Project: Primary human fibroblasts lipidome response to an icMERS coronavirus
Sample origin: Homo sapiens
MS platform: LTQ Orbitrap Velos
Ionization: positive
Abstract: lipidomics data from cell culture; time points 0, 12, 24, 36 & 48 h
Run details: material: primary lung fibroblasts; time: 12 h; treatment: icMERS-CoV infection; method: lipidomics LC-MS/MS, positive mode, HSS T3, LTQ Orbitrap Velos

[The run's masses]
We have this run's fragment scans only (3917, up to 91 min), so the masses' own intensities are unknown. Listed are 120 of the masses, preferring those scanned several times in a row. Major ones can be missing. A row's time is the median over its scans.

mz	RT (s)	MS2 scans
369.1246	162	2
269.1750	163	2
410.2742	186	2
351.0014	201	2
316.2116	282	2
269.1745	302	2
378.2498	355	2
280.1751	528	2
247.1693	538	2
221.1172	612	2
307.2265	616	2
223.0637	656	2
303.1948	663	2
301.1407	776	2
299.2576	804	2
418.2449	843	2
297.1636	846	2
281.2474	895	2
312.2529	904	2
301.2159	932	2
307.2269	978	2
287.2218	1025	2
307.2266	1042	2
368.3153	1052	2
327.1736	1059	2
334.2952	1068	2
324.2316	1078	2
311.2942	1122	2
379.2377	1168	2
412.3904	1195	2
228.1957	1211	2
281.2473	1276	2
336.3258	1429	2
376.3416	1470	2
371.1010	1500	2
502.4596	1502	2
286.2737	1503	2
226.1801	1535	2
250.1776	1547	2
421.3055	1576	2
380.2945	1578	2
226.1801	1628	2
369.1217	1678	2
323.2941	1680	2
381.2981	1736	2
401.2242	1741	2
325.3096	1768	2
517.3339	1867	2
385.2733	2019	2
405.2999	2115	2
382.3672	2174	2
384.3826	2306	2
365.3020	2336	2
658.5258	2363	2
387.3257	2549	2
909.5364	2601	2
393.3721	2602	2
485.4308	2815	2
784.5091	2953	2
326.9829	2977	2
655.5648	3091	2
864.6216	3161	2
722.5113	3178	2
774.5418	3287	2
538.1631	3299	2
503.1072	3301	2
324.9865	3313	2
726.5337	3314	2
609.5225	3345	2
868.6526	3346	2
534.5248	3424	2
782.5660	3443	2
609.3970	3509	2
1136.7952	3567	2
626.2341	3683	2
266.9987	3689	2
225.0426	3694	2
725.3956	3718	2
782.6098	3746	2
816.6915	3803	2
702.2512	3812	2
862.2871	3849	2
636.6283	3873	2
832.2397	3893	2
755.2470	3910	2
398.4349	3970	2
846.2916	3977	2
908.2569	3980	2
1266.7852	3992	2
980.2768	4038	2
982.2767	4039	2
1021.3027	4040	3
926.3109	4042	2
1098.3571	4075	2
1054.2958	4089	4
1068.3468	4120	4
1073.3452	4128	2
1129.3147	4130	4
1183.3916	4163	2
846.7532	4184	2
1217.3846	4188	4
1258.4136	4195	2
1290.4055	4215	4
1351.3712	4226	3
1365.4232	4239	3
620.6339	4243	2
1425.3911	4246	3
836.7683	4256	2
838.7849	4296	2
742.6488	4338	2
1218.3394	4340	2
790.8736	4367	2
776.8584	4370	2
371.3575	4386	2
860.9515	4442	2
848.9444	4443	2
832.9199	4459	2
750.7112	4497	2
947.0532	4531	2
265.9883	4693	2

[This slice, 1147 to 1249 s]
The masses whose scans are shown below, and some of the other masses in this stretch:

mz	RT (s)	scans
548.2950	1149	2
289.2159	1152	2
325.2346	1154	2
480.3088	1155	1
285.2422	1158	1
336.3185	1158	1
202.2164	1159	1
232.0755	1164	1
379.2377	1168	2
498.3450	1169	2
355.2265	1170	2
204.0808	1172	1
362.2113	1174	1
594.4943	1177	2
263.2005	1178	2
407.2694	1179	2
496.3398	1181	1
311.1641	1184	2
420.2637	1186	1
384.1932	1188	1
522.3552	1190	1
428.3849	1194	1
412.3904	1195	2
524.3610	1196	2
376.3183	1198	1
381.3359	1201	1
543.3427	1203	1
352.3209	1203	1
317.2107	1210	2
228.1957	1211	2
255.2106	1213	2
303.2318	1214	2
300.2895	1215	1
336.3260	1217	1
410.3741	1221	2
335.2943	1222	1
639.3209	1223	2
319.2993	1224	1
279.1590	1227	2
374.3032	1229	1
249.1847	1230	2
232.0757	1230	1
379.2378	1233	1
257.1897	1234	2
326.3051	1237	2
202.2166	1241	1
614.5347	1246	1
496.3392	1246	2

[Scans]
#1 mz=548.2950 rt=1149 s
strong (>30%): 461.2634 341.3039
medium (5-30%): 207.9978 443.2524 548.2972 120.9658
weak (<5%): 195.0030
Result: Lipid LPS 18:0 (C24H48NO9P, [M+Na]+); chains and positions are not fixed.
Peaks: 195.0030 C3H9NaO6P+ | 207.9978 C3H8NNaO6P+ | 341.3039 C21H41O3+ | 443.2524 C21H41NaO6P+ (C3H7NO3 lost) | 461.2634 C21H43NaO7P+ (C3H5NO2 lost) | 548.2972 C24H48NNaO9P+ (precursor)

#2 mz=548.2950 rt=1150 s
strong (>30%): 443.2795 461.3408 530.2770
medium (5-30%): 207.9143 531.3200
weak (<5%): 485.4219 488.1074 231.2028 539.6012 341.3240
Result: Composition C24H48NNaO9P+; not identified further. A better scan would help confirm this.

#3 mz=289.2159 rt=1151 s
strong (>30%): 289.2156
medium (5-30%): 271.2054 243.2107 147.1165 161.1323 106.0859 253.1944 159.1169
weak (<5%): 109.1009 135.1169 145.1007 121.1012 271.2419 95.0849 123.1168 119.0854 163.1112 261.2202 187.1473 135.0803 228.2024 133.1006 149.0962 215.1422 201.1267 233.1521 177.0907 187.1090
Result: Composition C19H29O2+; not identified further.
Peaks: 95.0849 C7H11+ (C12H18O2 lost) | 109.1009 C8H13+ (C11H16O2 lost) | 119.0854 C9H11+ (C10H18O2 lost) | 121.1012 C9H13+ (C10H16O2 lost) | 123.1168 C9H15+ (C10H14O2 lost) | 133.1006 C10H13+ (C9H16O2 lost) | 135.0803 C9H11O+ (C10H18O lost) | 135.1169 C10H15+ (C9H14O2 lost) | 145.1007 C11H13+ (C8H16O2 lost) | 147.1165 C11H15+ (C8H14O2 lost) | 149.0962 C10H13O+ (C9H16O lost) | 159.1169 C12H15+ (C7H14O2 lost) | 161.1323 C12H17+ (C7H12O2 lost) | 163.1112 C11H15O+ (C8H14O lost) | 177.0907 C11H13O2+ (C8H16 lost) | 187.1473 C14H19+ (C5H10O2 lost) | 201.1267 C14H17O+ (C5H12O lost) | 215.1422 C15H19O+ (C4H10O lost) | 243.2107 C18H27+ (CH2O2 lost) | 253.1944 C19H25+ (2 H2O lost) | 261.2202 C18H29O+ (CO lost) | 271.2054 C19H27O+ (H2O lost) | 289.2156 C19H29O2+ (precursor)

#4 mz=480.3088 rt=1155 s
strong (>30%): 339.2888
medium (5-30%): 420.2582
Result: Level 3: LPE 18:1 | C23H46NO7P | [M+H]+.
Peaks: 339.2888 C21H39O3+ (C2H8NO4P lost)

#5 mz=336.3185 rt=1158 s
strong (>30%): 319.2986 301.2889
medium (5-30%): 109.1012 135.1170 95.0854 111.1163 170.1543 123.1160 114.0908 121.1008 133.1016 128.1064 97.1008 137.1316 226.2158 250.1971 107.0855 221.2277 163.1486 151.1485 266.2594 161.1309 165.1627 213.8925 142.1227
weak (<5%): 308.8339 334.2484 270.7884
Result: Small ions: 135.1170 C10H15+, 133.1016 C10H13+, 123.1160 C9H15+, 121.1008 C9H13+, 111.1163 C8H15+, 109.1012 C8H13+, 107.0855 C8H11+, 97.1008 C7H13+, 95.0854 C7H11+.

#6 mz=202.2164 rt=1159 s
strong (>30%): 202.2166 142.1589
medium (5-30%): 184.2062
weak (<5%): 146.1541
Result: Ion C12H28NO+, likely [M+H]+ of C12H27NO; structure open.
Peaks: 142.1589 C9H20N+ (C3H8O lost) | 146.1541 C8H20NO+ (C4H8 lost) | 184.2062 C12H26N+ (H2O lost) | 202.2166 C12H28NO+ (precursor)

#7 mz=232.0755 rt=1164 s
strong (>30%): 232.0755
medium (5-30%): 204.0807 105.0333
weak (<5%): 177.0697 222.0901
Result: [M+H-H2O]+ of C16H11NO2; best candidate, uncertain: 2-Cyano-3,3-diphenylacrylic acid, N#CC(C(=O)O)=C(c1ccccc1)c1ccccc1. Class: Benzene and substituted derivatives.
Candidates for C16H11NO2 [M+H-H2O]+, with the chance of each: 0.50 2-Cyano-3,3-diphenylacrylic acid, N#CC(C(=O)O)=C(c1ccccc1)c1ccccc1 | 0.50 none of these
Peaks: 105.0333 C7H5O+ (C9H5N lost) | 177.0697 C14H9+ (C2HNO lost) | 204.0807 C15H10N+ (CO lost) | 232.0755 C16H10NO+ (precursor)

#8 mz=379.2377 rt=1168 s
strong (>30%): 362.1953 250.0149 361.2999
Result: Composition C24H31N2O2+; not identified further. A better scan would help confirm this.

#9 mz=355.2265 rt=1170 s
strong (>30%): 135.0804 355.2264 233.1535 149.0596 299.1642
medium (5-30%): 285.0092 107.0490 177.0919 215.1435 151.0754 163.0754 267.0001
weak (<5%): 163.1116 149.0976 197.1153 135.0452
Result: Ion C23H31O3+, likely [M+H]+ of C23H30O3; structure open.
Peaks: 107.0490 C7H7O+ | 135.0804 C9H11O+ | 149.0596 C9H9O2+ | 151.0754 C9H11O2+ | 163.0754 C10H11O2+ (C13H20O lost) | 215.1435 C15H19O+ (C8H12O2 lost) | 233.1535 C15H21O2+ (C8H10O lost) | 299.1642 C19H23O3+ (C4H8 lost) | 355.2264 C23H31O3+ (precursor)

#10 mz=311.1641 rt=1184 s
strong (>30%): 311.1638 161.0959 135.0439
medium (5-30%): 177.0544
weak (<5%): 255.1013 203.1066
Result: Neutral formula C20H22O3 ([M+H]+); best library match Avobenzone, SMILES O(C)c1ccc(C(=O)CC(=O)c2ccc(C(C)(C)C)cc2)cc1.
Peaks: 135.0439 C8H7O2+ methylenedioxybenzyl or methoxybenzoyl | 161.0959 C11H13O+ (piece *C(=O)c1ccc(C(C)(C)C)cc1) | 177.0544 C10H9O3+ (piece *C(=O)CC(=O)c1ccc(OC)cc1) | 203.1066 C13H15O2+ (piece *C(=O)CC(=O)c1ccc(C(C)(C)C)cc1) | 255.1013 C16H15O3+ (piece *c1ccc(C(=O)CC(=O)c2ccc(OC)cc2)cc1) | 311.1638 C20H23O3+ (precursor)

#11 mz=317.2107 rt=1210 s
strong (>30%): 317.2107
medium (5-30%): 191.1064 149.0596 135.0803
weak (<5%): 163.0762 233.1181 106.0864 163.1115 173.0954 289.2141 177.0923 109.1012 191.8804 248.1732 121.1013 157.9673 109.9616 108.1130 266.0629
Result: Composition C20H29O3+; not identified further.
Peaks: 109.1012 C8H13+ | 121.1013 C9H13+ (C11H16O3 lost) | 135.0803 C9H11O+ (C11H18O2 lost) | 149.0596 C9H9O2+ (C11H20O lost) | 163.1115 C11H15O+ (C9H14O2 lost) | 173.0954 C12H13O+ (C8H16O2 lost) | 191.1064 C12H15O2+ (C8H14O lost) | 317.2107 C20H29O3+ (precursor)

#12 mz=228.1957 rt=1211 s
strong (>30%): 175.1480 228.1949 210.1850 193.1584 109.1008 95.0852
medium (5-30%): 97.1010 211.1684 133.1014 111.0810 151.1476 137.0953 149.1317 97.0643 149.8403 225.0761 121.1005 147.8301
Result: Composition C13H26NO2+; not identified further. Class: Fatty Acyls.
Peaks: 95.0852 C7H11+ (C6H15NO2 lost) | 97.0643 C6H9O+ (C7H17NO lost) | 97.1010 C7H13+ (C6H13NO2 lost) | 109.1008 C8H13+ (C5H13NO2 lost) | 111.0810 C7H11O+ (C6H15NO lost) | 121.1005 C9H13+ | 133.1014 C10H13+ | 149.1317 C11H17+ | 151.1476 C11H19+ (C2H7NO2 lost) | 175.1480 C13H19+ (2 H2O + NH3 lost) | 193.1584 C13H21O+ (H2O + NH3 lost) | 210.1850 C13H24NO+ (H2O lost) | 211.1684 C13H23O2+ (NH3 lost) | 228.1949 C13H26NO2+ (precursor)

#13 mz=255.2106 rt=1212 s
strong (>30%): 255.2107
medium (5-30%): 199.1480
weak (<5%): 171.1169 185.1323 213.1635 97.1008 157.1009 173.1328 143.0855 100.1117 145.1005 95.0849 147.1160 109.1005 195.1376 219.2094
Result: Composition C19H27+; not identified further.
Candidates, with the chance of each: 0.14 CC(C)c1ccc2c(c1)C(O)C1C(C)(C)CCCC21C as [M+H-H2O]+ | 0.08 4,5,5,8,8-pentamethyl-1,2,3,4,6,7-hexahydroanthracen-1-ol, CC1CCC(O)c2cc3c(cc21)C(C)(C)CCC3(C)C as [M+H-H2O]+ | 0.03 1,1,4a-trimethyl-7-propan-2-yl-3,4-dihydro-2H-fluorene, CC(C)c1ccc2c(c1)C=C1C(C)(C)CCCC12C as [M+H]+ | 0.75 none of these
Peaks: 97.1008 C7H13+ (C12H14 lost) | 143.0855 C11H11+ (C8H16 lost) | 145.1005 C11H13+ (C8H14 lost) | 157.1009 C12H13+ (C7H14 lost) | 171.1169 C13H15+ (C6H12 lost) | 173.1328 C13H17+ (C6H10 lost) | 185.1323 C14H17+ (C5H10 lost) | 199.1480 C15H19+ (C4H8 lost) | 213.1635 C16H21+ (C3H6 lost) | 255.2107 C19H27+ (precursor)

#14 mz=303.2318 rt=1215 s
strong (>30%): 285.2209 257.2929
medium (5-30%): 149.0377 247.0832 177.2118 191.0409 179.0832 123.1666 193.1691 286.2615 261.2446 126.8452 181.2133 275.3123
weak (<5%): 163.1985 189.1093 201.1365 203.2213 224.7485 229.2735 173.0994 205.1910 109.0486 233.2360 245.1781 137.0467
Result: Composition C20H31O2+; not identified further. Much of the strong signal is not assigned to this ion.

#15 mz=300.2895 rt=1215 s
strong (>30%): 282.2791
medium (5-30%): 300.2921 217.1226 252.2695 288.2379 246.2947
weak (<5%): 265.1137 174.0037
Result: Tentatively the lipid SPB 18:1;O2 (C18H37NO2, [M+H]+).
Peaks: 282.2791 C18H36NO+ (H2O lost) | 300.2921 C18H38NO2+ (precursor)

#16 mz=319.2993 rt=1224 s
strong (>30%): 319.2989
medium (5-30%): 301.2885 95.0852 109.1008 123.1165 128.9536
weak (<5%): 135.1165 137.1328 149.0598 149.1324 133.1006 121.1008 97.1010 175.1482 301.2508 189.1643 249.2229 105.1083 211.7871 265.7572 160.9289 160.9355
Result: Composition C22H39O+; not identified further.
Peaks: 95.0852 C7H11+ | 97.1010 C7H13+ | 109.1008 C8H13+ | 121.1008 C9H13+ (C13H26O lost) | 123.1165 C9H15+ (C13H24O lost) | 133.1006 C10H13+ (C12H26O lost) | 135.1165 C10H15+ (C12H24O lost) | 137.1328 C10H17+ (C12H22O lost) | 149.1324 C11H17+ (C11H22O lost) | 175.1482 C13H19+ (C9H20O lost) | 189.1643 C14H21+ (C8H18O lost) | 301.2885 C22H37+ (H2O lost) | 319.2989 C22H39O+ (precursor)

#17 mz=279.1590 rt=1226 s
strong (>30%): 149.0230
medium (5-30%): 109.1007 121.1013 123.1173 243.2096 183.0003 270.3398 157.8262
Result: Ion C16H23O4+, likely [M+H]+ of C16H22O4; structure open. Class: Benzene and substituted derivatives.
Candidates for C16H22O4 [M+H]+, with the chance of each: 0.30 Dibutyl phthalate, CCCCOC(=O)c1ccccc1C(=O)OCCCC | 0.04 Diisobutyl phthalate, CC(C)COC(=O)c1ccccc1C(=O)OCC(C)C | 0.04 Octyl hydrogen phthalate, CCCCCCCCOC(=O)c1ccccc1C(=O)O | 0.62 none of these
Peaks: 109.1007 C8H13+ (C8H10O4 lost) | 121.1013 C9H13+ (C7H10O4 lost) | 123.1173 C9H15+ (C7H8O4 lost) | 149.0230 C8H5O3+ (C8H18O lost)

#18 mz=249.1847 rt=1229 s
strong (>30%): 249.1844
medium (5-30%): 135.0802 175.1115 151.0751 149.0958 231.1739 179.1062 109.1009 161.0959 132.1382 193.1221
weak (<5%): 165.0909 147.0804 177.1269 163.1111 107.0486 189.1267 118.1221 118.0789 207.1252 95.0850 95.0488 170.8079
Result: Ion C16H25O2+, likely [M+H]+ of C16H24O2; structure open.
Peaks: 95.0488 C6H7O+ (C10H18O lost) | 95.0850 C7H11+ (C9H14O2 lost) | 107.0486 C7H7O+ (C9H18O lost) | 109.1009 C8H13+ (C8H12O2 lost) | 135.0802 C9H11O+ (C7H14O lost) | 147.0804 C10H11O+ (C6H14O lost) | 149.0958 C10H13O+ (C6H12O lost) | 151.0751 C9H11O2+ (C7H14 lost) | 161.0959 C11H13O+ (C5H12O lost) | 163.1111 C11H15O+ (C5H10O lost) | 165.0909 C10H13O2+ (C6H12 lost) | 175.1115 C12H15O+ (C4H10O lost) | 177.1269 C12H17O+ (C4H8O lost) | 179.1062 C11H15O2+ (C5H10 lost) | 189.1267 C13H17O+ (C3H8O lost) | 193.1221 C12H17O2+ (C4H8 lost) | 231.1739 C16H23O+ (H2O lost) | 249.1844 C16H25O2+ (precursor)

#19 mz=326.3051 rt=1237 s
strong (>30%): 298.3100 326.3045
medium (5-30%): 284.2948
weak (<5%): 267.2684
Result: Composition C20H40NO2+; not identified further.
Peaks: 284.2948 C18H38NO+ (C2H2O lost) | 298.3100 C19H40NO+ (CO lost) | 326.3045 C20H40NO2+ (precursor)

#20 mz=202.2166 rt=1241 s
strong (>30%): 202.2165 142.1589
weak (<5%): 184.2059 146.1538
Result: Ion C12H28NO+, likely [M+H]+ of C12H27NO; structure open.
Peaks: 142.1589 C9H20N+ (C3H8O lost) | 146.1538 C8H20NO+ (C4H8 lost) | 184.2059 C12H26N+ (H2O lost) | 202.2165 C12H28NO+ (precursor)

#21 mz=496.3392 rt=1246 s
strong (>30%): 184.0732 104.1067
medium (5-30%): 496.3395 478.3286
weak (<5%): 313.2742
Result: [M+H]+ of LPC 16:0, C24H50NO7P (rule-based lipid annotation). The spectrum gives chain length, not branching or attachment site.
Peaks: 104.1067 C5H14NO+ | 184.0732 C5H15NO4P+ | 478.3286 C24H49NO6P+ (H2O lost) | 496.3395 C24H51NO7P+ (precursor)

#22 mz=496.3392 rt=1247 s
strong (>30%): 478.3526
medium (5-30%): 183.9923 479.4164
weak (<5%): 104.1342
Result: Best ion formula, uncertain: C24H51NO7P+. Much of the strong signal is not assigned to this ion.

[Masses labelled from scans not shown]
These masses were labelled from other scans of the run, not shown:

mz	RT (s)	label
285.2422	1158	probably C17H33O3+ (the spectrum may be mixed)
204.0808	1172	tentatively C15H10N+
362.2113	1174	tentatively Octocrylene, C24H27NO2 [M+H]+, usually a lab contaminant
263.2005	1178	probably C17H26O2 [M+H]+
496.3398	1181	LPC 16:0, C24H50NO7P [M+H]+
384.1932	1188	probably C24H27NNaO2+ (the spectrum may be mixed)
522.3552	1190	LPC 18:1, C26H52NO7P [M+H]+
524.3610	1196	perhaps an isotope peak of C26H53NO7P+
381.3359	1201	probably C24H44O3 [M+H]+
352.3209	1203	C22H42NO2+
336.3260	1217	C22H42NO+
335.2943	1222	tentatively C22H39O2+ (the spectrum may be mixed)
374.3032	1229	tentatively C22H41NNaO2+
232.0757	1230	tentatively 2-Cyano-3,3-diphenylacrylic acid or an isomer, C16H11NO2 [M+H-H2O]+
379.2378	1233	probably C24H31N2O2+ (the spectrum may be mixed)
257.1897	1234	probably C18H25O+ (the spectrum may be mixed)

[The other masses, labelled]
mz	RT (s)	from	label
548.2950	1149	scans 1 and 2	LPS 18:0, C24H48NO9P [M+Na]+
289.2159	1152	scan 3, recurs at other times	C19H29O2+ (perhaps background, or a peak's tail)
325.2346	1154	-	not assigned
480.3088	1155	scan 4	LPE 18:1, C23H46NO7P [M+H]+
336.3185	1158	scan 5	not assigned
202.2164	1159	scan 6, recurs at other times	probably C12H27NO [M+H]+ (perhaps background, or a peak's tail)
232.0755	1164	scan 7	tentatively 2-Cyano-3,3-diphenylacrylic acid, C16H11NO2 [M+H-H2O]+
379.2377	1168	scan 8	probably C24H31N2O2+
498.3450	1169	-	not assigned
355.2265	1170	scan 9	probably C23H30O3 [M+H]+
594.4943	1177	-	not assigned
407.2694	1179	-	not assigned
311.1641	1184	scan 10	putatively Avobenzone, C20H22O3 [M+H]+
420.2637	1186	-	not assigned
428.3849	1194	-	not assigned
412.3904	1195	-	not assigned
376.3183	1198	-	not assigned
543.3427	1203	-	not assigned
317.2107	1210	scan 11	C20H29O3+
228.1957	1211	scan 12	C13H26NO2+
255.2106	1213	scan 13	C19H27+
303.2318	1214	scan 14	probably C20H31O2+ (the spectrum may be mixed)
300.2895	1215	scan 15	tentatively SPB 18:1;O2, C18H37NO2 [M+H]+
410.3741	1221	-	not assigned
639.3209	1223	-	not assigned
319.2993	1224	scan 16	C22H39O+
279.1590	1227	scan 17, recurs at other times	probably C16H22O4 [M+H]+ (perhaps background, or a peak's tail)
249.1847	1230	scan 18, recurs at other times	probably C16H24O2 [M+H]+ (perhaps background, or a peak's tail)
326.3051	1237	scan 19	C20H40NO2+
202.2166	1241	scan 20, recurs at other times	probably C12H27NO [M+H]+ (perhaps background, or a peak's tail)
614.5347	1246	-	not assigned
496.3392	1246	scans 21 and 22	LPC 16:0, C24H50NO7P [M+H]+